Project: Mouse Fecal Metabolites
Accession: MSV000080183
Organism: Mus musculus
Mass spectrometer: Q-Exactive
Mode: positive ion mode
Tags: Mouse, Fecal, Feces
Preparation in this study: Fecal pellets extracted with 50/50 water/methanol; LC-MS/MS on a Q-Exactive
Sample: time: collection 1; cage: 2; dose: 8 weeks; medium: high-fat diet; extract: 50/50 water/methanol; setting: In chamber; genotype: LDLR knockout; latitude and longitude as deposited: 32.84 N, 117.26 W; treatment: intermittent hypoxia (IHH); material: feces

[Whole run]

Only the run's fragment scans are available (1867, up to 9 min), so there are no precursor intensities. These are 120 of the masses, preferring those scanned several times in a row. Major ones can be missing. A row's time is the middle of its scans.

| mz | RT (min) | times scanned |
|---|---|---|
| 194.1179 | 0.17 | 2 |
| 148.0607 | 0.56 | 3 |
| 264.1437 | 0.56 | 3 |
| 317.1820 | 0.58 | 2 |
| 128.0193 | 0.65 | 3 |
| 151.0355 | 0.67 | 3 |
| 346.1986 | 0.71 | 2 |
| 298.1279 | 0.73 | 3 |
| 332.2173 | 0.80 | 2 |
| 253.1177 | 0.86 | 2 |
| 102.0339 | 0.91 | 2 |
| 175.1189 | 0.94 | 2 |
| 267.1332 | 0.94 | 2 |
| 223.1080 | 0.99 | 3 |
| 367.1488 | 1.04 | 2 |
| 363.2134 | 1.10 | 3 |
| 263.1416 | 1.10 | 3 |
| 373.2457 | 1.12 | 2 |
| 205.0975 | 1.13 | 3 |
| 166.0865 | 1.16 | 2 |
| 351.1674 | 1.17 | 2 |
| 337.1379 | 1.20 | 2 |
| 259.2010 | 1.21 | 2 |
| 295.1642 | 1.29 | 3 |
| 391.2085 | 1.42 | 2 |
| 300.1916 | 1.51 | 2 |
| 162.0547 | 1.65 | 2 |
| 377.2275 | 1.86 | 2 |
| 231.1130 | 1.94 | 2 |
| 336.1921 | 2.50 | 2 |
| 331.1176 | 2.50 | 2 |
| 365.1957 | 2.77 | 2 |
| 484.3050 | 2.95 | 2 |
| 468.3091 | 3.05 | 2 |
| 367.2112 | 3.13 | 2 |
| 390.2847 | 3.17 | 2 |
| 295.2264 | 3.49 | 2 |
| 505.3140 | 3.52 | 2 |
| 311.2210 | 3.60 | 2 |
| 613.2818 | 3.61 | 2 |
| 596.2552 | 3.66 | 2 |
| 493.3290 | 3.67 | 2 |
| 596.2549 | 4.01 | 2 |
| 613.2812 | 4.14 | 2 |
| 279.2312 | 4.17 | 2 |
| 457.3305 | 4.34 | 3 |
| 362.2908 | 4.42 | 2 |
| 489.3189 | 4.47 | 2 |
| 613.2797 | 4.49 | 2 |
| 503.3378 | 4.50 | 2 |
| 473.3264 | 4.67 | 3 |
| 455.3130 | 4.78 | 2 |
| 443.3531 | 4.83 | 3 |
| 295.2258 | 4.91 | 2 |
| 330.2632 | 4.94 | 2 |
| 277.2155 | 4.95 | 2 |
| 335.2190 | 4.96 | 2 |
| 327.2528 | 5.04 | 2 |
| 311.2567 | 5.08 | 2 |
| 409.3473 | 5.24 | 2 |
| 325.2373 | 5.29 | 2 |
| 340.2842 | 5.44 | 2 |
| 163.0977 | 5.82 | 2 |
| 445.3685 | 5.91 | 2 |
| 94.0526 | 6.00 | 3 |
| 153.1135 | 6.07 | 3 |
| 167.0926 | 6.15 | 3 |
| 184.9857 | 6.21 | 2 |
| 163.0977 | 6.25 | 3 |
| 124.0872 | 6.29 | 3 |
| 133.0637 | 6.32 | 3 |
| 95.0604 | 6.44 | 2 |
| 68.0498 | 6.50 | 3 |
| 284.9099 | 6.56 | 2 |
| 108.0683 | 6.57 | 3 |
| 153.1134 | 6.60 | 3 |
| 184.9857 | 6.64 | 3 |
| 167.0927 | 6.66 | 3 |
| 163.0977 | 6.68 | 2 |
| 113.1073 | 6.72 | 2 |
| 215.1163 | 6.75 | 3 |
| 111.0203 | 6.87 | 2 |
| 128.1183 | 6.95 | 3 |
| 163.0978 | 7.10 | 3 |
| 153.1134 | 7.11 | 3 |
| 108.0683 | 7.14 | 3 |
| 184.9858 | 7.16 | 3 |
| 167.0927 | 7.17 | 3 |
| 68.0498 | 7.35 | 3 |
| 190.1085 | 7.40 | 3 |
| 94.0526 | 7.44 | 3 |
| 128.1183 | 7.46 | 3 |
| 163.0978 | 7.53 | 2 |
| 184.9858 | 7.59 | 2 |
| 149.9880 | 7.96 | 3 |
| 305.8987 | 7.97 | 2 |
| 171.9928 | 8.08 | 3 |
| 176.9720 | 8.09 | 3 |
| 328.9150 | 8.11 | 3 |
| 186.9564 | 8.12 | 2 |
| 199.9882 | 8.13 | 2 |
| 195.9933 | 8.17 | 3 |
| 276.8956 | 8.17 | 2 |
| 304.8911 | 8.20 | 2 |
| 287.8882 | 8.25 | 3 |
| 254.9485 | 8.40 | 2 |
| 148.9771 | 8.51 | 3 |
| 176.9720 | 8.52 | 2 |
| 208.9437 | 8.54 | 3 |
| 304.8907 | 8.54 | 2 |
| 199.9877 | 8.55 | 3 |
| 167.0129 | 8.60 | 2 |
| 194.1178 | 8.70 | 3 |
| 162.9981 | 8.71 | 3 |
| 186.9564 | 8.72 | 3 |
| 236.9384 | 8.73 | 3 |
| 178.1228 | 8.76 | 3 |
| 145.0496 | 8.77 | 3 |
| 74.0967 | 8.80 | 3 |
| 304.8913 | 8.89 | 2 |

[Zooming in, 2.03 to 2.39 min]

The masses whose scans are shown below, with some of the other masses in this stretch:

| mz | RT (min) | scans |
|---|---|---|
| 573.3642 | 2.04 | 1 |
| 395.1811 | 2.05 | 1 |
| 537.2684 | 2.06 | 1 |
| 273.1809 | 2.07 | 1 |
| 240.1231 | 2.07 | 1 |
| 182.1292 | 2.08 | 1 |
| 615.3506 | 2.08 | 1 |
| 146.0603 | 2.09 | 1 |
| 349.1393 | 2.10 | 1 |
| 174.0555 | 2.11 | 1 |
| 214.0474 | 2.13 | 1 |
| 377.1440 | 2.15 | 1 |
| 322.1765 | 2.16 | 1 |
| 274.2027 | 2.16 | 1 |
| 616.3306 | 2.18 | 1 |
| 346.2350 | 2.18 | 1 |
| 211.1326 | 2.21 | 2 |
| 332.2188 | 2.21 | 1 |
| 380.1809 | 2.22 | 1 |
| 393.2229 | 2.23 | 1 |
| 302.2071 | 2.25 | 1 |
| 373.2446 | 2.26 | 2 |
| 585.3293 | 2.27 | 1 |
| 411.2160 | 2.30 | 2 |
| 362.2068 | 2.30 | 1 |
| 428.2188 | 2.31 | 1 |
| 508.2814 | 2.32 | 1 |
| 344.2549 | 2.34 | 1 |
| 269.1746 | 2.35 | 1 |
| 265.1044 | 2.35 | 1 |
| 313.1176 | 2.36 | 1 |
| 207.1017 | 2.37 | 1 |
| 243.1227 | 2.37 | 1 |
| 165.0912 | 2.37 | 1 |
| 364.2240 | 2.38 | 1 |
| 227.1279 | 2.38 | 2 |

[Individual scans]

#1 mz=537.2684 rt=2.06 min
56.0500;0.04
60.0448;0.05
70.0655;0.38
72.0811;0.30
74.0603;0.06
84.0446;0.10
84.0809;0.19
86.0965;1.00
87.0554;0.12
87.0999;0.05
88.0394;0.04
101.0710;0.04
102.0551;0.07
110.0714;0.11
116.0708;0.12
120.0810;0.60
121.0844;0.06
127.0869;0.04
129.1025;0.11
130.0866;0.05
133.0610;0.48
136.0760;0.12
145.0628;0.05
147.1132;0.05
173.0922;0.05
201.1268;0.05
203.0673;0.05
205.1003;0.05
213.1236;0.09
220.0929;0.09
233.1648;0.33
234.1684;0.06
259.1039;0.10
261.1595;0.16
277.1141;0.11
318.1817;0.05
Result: Fragments with one fitting formula: 120.0810 C8H10N+, 116.0708 C5H10NO2+, 102.0551 C4H8NO2+, 87.0554 C3H7N2O+, 86.0965 C5H12N+, 84.0809 C5H10N+, 84.0446 C4H6NO+, 74.0603 C3H8NO+, 72.0811 C4H10N+, 70.0655 C4H8N+, 60.0448 C2H6NO+.

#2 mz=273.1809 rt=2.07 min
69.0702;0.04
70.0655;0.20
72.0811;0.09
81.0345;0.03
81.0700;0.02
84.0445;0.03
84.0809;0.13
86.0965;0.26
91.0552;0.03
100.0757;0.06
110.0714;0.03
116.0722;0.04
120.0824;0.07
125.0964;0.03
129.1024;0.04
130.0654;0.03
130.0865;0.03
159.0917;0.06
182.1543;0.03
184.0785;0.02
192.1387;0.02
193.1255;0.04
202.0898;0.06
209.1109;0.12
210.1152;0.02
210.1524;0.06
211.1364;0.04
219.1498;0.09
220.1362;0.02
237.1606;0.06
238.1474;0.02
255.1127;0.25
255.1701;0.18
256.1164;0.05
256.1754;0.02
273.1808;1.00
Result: Ion formula probably C13H25N2O4+.
Assigned peaks:
  69.0702 C5H9+
  70.0655 C4H8N+
  72.0811 C4H10N+
  81.0345 C5H5O+
  81.0700 C6H9+
  84.0445 C4H6NO+
  84.0809 C5H10N+
  86.0965 C5H12N+
  91.0552 C7H7+
  100.0757 C5H10NO+
  116.0722 C5H10NO2+
  120.0824 C8H10N+
  125.0964 C8H13O+
  129.1024 C6H13N2O+
  130.0654 C9H8N+
  130.0865 C6H12NO2+
  159.0917 C10H11N2+
  182.1543 C11H20NO+ loss of C2H5NO3
  192.1387 C12H18NO+
  219.1498 C13H19N2O+ loss of 3 H2O
  237.1606 C13H21N2O2+ loss of 2 H2O
  255.1701 C13H23N2O3+ loss of H2O
  273.1808 C13H25N2O4+ precursor

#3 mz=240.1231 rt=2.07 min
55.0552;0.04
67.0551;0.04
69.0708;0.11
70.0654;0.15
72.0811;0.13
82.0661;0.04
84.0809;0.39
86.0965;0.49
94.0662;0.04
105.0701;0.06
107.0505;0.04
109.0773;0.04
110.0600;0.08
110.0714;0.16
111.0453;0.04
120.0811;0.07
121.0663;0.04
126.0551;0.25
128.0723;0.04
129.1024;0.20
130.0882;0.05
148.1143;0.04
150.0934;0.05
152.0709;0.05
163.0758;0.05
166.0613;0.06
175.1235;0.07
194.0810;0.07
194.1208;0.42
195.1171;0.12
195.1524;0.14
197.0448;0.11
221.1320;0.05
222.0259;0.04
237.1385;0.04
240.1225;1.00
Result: Ion formula probably C12H18NO4+.
Assigned peaks:
  55.0552 C4H7+
  67.0551 C5H7+
  69.0708 C5H9+
  70.0654 C4H8N+
  72.0811 C4H10N+
  82.0661 C5H8N+
  84.0809 C5H10N+
  86.0965 C5H12N+
  94.0662 C6H8N+
  105.0701 C8H9+
  107.0505 C7H7O+
  110.0600 C6H8NO+
  111.0453 C6H7O2+
  120.0811 C8H10N+
  121.0663 C8H9O+
  126.0551 C6H8NO2+
  152.0709 C8H10NO2+ loss of C4H8O2
  163.0758 C10H11O2+ loss of C2H7NO2
  194.0810 C10H12NO3+ loss of C2H6O
  240.1225 C12H18NO4+ precursor

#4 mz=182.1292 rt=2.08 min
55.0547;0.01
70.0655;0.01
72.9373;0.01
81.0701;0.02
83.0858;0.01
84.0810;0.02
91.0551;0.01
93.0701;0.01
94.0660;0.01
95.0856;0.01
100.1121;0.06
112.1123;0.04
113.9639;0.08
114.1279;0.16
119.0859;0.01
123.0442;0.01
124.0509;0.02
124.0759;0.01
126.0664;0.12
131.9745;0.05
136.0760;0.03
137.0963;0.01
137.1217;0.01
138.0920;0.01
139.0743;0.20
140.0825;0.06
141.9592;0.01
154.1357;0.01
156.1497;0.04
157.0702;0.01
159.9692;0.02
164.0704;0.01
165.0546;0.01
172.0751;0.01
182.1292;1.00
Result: Ion formula probably C9H16N3O+. This scan alone may not settle the call.
Assigned peaks:
  55.0547 C4H7+
  81.0701 C6H9+
  83.0858 C6H11+ loss of C3H5N3O
  84.0810 C5H10N+ loss of C4H6N2O
  93.0701 C7H9+ loss of C2H7N3O
  95.0856 C7H11+ loss of C2H5N3O
  100.1121 C6H14N+ loss of C3H2N2O
  112.1123 C7H14N+ loss of C2H2N2O
  114.1279 C7H16N+ loss of C2N2O
  124.0509 C5H6N3O+ loss of C4H10
  124.0759 C7H10NO+ loss of C2H6N2
  126.0664 C5H8N3O+ loss of C4H8
  136.0760 C8H10NO+ loss of CH6N2
  138.0920 C8H12NO+ loss of CH4N2
  140.0825 C6H10N3O+ loss of C3H6
  182.1292 C9H16N3O+ precursor

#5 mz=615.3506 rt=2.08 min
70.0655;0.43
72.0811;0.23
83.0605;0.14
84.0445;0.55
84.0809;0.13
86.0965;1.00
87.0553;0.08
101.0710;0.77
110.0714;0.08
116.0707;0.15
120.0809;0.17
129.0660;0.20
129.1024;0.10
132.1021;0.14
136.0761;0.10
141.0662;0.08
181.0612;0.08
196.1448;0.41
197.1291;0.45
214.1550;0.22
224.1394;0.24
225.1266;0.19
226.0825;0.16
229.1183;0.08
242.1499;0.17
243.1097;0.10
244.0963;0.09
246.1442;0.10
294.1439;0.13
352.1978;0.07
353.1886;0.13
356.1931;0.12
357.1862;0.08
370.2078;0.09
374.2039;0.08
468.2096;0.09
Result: Likely formula C26H46N8O9 ([M+H]+, ion C26H47N8O9+).
Assigned peaks:
  70.0655 C4H8N+
  72.0811 C4H10N+
  83.0605 C4H7N2+
  84.0445 C4H6NO+
  84.0809 C5H10N+
  86.0965 C5H12N+
  87.0553 C3H7N2O+
  101.0710 C4H9N2O+
  110.0714 C5H8N3+
  116.0707 C5H10NO2+
  120.0809 C8H10N+
  129.0660 C5H9N2O2+
  129.1024 C6H13N2O+
  132.1021 C6H14NO2+
  136.0761 C8H10NO+
  141.0662 C6H9N2O2+
  181.0612 C8H9N2O3+
  196.1448 C10H18N3O+
  197.1291 C10H17N2O2+
  214.1550 C10H20N3O2+
  224.1394 C11H18N3O2+
  225.1266 C16H17O+
  242.1499 C11H20N3O3+
  353.1886 C10H25N8O6+
  374.2039 C15H28N5O6+
  468.2096 C20H30N5O8+

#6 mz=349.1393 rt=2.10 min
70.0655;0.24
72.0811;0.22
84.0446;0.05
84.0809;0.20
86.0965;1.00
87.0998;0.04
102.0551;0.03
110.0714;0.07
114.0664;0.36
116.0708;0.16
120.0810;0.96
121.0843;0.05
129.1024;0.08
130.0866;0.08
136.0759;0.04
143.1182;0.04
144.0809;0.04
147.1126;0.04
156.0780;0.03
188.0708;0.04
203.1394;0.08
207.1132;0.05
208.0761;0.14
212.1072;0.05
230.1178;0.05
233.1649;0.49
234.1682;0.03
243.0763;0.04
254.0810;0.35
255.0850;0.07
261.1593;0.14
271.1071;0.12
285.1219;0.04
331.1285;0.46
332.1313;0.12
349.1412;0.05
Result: Mass differences fit H2O to 331.1285. Formula candidates: C17H21N2O6+, score 0.82. If right, neutral C17H20N2O6, [M+H]+. If C17H21N2O6+: fragments: 331.1285 C17H19N2O5+, 285.1219 C16H17N2O3+, 271.1071 C15H15N2O3+, 261.1593 C15H21N2O2+, 254.0810 C15H12NO3+, 243.0763 C13H11N2O3+, 233.1649 C14H21N2O+, 230.1178 C14H16NO2+, 212.1072 C14H14NO+, 208.0761 C14H10NO+, 207.1132 C11H15N2O2+, 147.1126 C6H15N2O2+, 130.0866 C6H12NO2+, 129.1024 C6H13N2O+, 120.0810 C8H10N+, 116.0708 C5H10NO2+, 86.0965 C5H12N+, 84.0809 C5H10N+, 84.0446 C4H6NO+, 72.0811 C4H10N+, 70.0655 C4H8N+.

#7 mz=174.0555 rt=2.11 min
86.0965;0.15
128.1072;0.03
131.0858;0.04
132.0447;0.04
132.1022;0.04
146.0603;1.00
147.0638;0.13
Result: Likely formula C10H7NO2 ([M+H]+, ion C10H8NO2+).
Possible structures (probability):
  N-Phenylmaleimide, O=C1C=CC(=O)N1c1ccccc1 as [M+H]+ (0.09)
  (2-oxo-2,3-dihydro-1H-indol-3-yl)acetic acid, O=C(O)CC1C(O)=Nc2ccccc21 as [M+H-H2O]+ (0.06)
  none of these (0.85)
Assigned peaks:
  132.0447 C8H6NO+ loss of C2H2O
  146.0603 C9H8NO+ loss of CO

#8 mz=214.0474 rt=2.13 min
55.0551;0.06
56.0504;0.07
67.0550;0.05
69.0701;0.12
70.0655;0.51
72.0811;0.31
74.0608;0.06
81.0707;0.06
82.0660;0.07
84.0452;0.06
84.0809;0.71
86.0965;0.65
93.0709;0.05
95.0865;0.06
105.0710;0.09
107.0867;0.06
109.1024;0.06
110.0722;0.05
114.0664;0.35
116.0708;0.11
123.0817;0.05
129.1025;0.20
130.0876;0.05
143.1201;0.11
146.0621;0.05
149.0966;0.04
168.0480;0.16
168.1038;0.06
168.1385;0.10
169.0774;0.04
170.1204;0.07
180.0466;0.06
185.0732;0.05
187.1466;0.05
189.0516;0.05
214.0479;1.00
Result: Ion formula probably C10H9NNaO3+. Another ion of the same compound would help confirm this. Some main peaks are unassigned, so the spectrum may be mixed.

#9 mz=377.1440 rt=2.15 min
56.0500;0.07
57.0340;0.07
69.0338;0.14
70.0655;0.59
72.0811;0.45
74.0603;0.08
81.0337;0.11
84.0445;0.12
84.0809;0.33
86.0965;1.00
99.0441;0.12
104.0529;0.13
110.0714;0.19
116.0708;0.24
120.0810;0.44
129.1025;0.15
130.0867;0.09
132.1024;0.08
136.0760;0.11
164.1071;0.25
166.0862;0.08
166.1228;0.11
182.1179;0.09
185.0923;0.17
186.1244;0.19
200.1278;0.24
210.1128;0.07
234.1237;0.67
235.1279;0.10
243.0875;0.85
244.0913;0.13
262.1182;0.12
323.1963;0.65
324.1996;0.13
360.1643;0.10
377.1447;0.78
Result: [M+H]+ of C17H20N4O6; a weak lead is Riboflavin, Cc1cc2nc3c(=O)[nH]c(=O)nc-3n(CC(O)C(O)C(O)CO)c2cc1C or something close to it.
Possible structures for C17H20N4O6 [M+H]+ (probability):
  Riboflavin, Cc1cc2nc3c(=O)[nH]c(=O)nc-3n(CC(O)C(O)C(O)CO)c2cc1C (0.18)
  none of these (0.82)
Assigned peaks:
  56.0500 C3H6N+
  57.0340 C3H5O+
  69.0338 C4H5O+
  70.0655 C4H8N+
  72.0811 C4H10N+
  74.0603 C3H8NO+
  81.0337 C5H5O+
  84.0445 C4H6NO+
  84.0809 C5H10N+
  86.0965 C5H12N+
  99.0441 C5H7O2+
  110.0714 C5H8N3+
  116.0708 C5H10NO2+
  120.0810 C8H10N+
  129.1025 C6H13N2O+
  130.0867 C6H12NO2+
  132.1024 C6H14NO2+
  136.0760 C8H10NO+
  164.1071 C10H14NO+
  166.0862 C9H12NO2+
  166.1228 C10H16NO+
  182.1179 C10H16NO2+
  185.0923 C8H13N2O3+
  186.1244 C8H16N3O2+
  210.1128 C11H16NO3+
  234.1237 C12H16N3O2+
  262.1182 C13H16N3O3+
  377.1447 C17H21N4O6+ precursor

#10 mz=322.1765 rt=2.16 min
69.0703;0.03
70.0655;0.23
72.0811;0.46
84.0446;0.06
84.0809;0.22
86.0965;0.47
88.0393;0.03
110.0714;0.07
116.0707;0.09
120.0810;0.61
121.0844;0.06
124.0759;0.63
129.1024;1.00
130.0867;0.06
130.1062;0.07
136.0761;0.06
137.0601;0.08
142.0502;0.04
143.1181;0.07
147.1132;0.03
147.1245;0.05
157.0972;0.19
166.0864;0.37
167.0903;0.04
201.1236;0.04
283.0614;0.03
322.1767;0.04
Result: Likely formula C16H23N3O4 ([M+H]+, ion C16H24N3O4+). This scan alone may not settle the call.
Assigned peaks:
  70.0655 C4H8N+
  72.0811 C4H10N+
  84.0446 C4H6NO+
  84.0809 C5H10N+
  86.0965 C5H12N+
  110.0714 C5H8N3+
  116.0707 C5H10NO2+
  120.0810 C8H10N+
  124.0759 C7H10NO+
  129.1024 C6H13N2O+
  130.0867 C6H12NO2+
  136.0761 C8H10NO+
  137.0601 C8H9O2+
  143.1181 C7H15N2O+
  157.0972 C7H13N2O2+
  166.0864 C9H12NO2+
  201.1236 C9H17N2O3+
  322.1767 C16H24N3O4+ precursor

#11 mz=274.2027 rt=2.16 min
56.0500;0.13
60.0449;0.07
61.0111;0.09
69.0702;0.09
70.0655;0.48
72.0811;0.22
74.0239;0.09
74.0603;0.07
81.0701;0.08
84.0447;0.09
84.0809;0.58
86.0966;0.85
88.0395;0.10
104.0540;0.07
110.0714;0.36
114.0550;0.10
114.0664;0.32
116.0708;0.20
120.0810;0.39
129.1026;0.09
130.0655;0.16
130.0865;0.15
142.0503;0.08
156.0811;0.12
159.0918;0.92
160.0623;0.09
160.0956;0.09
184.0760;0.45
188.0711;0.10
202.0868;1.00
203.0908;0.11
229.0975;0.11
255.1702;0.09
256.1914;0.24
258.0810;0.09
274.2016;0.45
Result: Mass differences fit H2O to 256.1914. Fragments with one fitting formula: 116.0708 C5H10NO2+, 114.0550 C5H8NO2+, 88.0395 C3H6NO2+, 86.0966 C5H12N+, 84.0809 C5H10N+, 84.0447 C4H6NO+, 81.0701 C6H9+, 74.0603 C3H8NO+, 74.0239 C2H4NO2+, 72.0811 C4H10N+, 70.0655 C4H8N+, 69.0702 C5H9+, 60.0449 C2H6NO+, 56.0500 C3H6N+.

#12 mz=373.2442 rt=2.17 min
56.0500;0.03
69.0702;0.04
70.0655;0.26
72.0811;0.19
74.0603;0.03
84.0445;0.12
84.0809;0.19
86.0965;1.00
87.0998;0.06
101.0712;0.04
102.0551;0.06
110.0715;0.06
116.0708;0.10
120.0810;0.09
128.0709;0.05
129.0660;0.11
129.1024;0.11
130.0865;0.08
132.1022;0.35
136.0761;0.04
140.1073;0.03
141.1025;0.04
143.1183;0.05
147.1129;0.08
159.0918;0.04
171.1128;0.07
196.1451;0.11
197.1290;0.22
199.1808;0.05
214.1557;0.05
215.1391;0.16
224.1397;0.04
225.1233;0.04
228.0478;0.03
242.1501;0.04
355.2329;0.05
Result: [M+H]+ of C17H32N4O5; a weak lead is Gln-Leu-Ile, CCC(C)C(NC(=O)C(CC(C)C)NC(=O)C(N)CCC(N)=O)C(=O)O or something close to it.
Assigned peaks:
  69.0702 C5H9+
  70.0655 C4H8N+
  72.0811 C4H10N+
  84.0445 C4H6NO+
  84.0809 C5H10N+
  86.0965 C5H12N+
  102.0551 C4H8NO2+
  110.0715 C5H8N3+
  116.0708 C5H10NO2+
  120.0810 C8H10N+
  128.0709 C6H10NO2+
  129.0660 C5H9N2O2+
  129.1024 C6H13N2O+
  130.0865 C6H12NO2+
  132.1022 C6H14NO2+
  136.0761 C8H10NO+
  143.1183 C7H15N2O+
  147.1129 C6H15N2O2+
  171.1128 C8H15N2O2+
  196.1451 C10H18N3O+
  197.1290 C10H17N2O2+
  199.1808 C11H23N2O+
  214.1557 C10H20N3O2+
  215.1391 C10H19N2O3+
  242.1501 C11H20N3O3+
  355.2329 C17H31N4O4+ loss of H2O

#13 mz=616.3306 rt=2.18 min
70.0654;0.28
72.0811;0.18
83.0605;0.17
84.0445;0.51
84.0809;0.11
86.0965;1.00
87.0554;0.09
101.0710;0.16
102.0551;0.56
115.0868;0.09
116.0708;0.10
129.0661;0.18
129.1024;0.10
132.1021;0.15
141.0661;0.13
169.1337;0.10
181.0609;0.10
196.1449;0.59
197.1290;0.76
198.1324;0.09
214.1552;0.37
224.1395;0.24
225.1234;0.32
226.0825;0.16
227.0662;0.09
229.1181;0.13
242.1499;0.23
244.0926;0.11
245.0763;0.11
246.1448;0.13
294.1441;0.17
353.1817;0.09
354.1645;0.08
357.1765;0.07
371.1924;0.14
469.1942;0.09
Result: Likely formula C26H45N7O10 ([M+H]+, ion C26H46N7O10+).
Assigned peaks:
  70.0654 C4H8N+
  72.0811 C4H10N+
  83.0605 C4H7N2+
  84.0445 C4H6NO+
  84.0809 C5H10N+
  86.0965 C5H12N+
  87.0554 C3H7N2O+
  101.0710 C4H9N2O+
  102.0551 C4H8NO2+
  115.0868 C5H11N2O+
  116.0708 C5H10NO2+
  129.0661 C5H9N2O2+
  129.1024 C6H13N2O+
  132.1021 C6H14NO2+
  141.0661 C6H9N2O2+
  169.1337 C9H17N2O+
  181.0609 C8H9N2O3+
  196.1449 C10H18N3O+
  197.1290 C10H17N2O2+
  214.1552 C10H20N3O2+
  224.1395 C11H18N3O2+
  225.1234 C11H17N2O3+
  242.1499 C11H20N3O3+
  469.1942 C20H29N4O9+

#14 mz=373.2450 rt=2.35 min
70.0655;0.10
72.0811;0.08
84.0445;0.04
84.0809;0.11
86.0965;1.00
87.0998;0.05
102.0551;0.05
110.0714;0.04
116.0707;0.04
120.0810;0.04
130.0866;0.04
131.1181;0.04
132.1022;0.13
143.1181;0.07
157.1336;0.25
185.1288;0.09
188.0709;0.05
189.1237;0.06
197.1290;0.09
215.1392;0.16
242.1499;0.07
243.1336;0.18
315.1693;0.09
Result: Likely formula C17H32N4O5 ([M+H]+, ion C17H33N4O5+). Likely class: Polypeptides.
Assigned peaks:
  70.0655 C4H8N+
  72.0811 C4H10N+
  84.0445 C4H6NO+
  84.0809 C5H10N+
  86.0965 C5H12N+
  102.0551 C4H8NO2+
  110.0714 C5H8N3+
  116.0707 C5H10NO2+
  120.0810 C8H10N+
  131.1181 C6H15N2O+
  132.1022 C6H14NO2+
  143.1181 C7H15N2O+
  157.1336 C8H17N2O+
  185.1288 C9H17N2O2+
  188.0709 C11H10NO2+
  189.1237 C8H17N2O3+
  197.1290 C10H17N2O2+
  215.1392 C10H19N2O3+
  242.1499 C11H20N3O3+
  243.1336 C11H19N2O4+
  315.1693 C13H23N4O5+ loss of C4H10

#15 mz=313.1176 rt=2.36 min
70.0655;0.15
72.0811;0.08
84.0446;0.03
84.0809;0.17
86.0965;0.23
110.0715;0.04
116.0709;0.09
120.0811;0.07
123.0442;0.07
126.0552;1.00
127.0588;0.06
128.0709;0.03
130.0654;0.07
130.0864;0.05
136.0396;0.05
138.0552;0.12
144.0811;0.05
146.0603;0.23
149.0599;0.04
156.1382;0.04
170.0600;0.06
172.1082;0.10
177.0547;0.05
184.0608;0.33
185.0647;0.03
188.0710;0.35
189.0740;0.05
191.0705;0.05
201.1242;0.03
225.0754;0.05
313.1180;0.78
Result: Likely formula C17H16N2O4 ([M+H]+, ion C17H17N2O4+).
Possible structures for C17H16N2O4 [M+H]+ (probability):
  Calipyridone C, Cc1cc(O)cc(=O)n1C(Cc1c[nH]c2ccccc12)C(=O)O (0.50)
  2-(2,6-dihydroxyanilino)-3-(1H-indol-3-yl)propanoic acid, O=C(O)C(Cc1c[nH]c2ccccc12)Nc1c(O)cccc1O (0.03)
  none of these (0.47)
Assigned peaks:
  70.0655 C4H8N+
  72.0811 C4H10N+
  84.0809 C5H10N+
  116.0709 C5H10NO2+
  120.0811 C8H10N+
  123.0442 C7H7O2+
  126.0552 C6H8NO2+
  130.0654 C9H8N+
  136.0396 C7H6NO2+
  138.0552 C7H8NO2+
  144.0811 C10H10N+
  146.0603 C9H8NO+
  149.0599 C9H9O2+
  170.0600 C11H8NO+
  177.0547 C10H9O3+
  184.0608 C8H10NO4+
  188.0710 C11H10NO2+
  191.0705 C11H11O3+
  313.1180 C17H17N2O4+ precursor

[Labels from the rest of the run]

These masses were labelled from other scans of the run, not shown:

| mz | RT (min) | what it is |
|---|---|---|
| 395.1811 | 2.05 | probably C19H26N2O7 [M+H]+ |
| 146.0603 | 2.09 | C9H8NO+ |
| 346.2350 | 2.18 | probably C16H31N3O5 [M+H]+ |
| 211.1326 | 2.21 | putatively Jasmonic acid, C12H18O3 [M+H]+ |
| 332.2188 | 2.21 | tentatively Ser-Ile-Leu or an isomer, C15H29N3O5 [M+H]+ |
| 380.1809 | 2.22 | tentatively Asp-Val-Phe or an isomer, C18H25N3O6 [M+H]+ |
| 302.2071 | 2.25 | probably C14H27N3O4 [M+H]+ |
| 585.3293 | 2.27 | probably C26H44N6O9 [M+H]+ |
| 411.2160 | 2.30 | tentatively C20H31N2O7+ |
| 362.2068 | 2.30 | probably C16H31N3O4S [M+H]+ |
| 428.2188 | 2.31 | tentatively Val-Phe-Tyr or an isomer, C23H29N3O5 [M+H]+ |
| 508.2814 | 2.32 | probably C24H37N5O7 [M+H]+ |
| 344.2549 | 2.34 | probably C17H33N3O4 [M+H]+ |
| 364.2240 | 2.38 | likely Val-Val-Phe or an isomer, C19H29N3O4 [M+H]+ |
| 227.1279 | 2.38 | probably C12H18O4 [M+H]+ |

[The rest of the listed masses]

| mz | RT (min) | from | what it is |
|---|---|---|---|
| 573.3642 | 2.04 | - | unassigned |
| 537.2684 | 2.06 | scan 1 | unassigned |
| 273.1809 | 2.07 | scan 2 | tentatively C13H25N2O4+ |
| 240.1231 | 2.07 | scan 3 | tentatively C12H18NO4+ |
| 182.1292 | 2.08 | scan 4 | tentatively C9H16N3O+ |
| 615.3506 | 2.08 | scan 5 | probably C26H46N8O9 [M+H]+ |
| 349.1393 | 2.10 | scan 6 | unassigned |
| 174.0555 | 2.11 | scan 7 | probably C10H7NO2 [M+H]+ |
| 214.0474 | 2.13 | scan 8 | tentatively C10H9NNaO3+ (the spectrum may be mixed) |
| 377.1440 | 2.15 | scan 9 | tentatively Riboflavin or an isomer, C17H20N4O6 [M+H]+ |
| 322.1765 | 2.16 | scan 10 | probably C16H23N3O4 [M+H]+ |
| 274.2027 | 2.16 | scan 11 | unassigned |
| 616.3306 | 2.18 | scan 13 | probably C26H45N7O10 [M+H]+ |
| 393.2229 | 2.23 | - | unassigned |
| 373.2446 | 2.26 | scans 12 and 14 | tentatively Gln-Leu-Ile or an isomer, C17H32N4O5 [M+H]+ |
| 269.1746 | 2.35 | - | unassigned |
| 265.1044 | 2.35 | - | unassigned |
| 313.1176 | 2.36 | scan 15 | probably C17H16N2O4 [M+H]+ |
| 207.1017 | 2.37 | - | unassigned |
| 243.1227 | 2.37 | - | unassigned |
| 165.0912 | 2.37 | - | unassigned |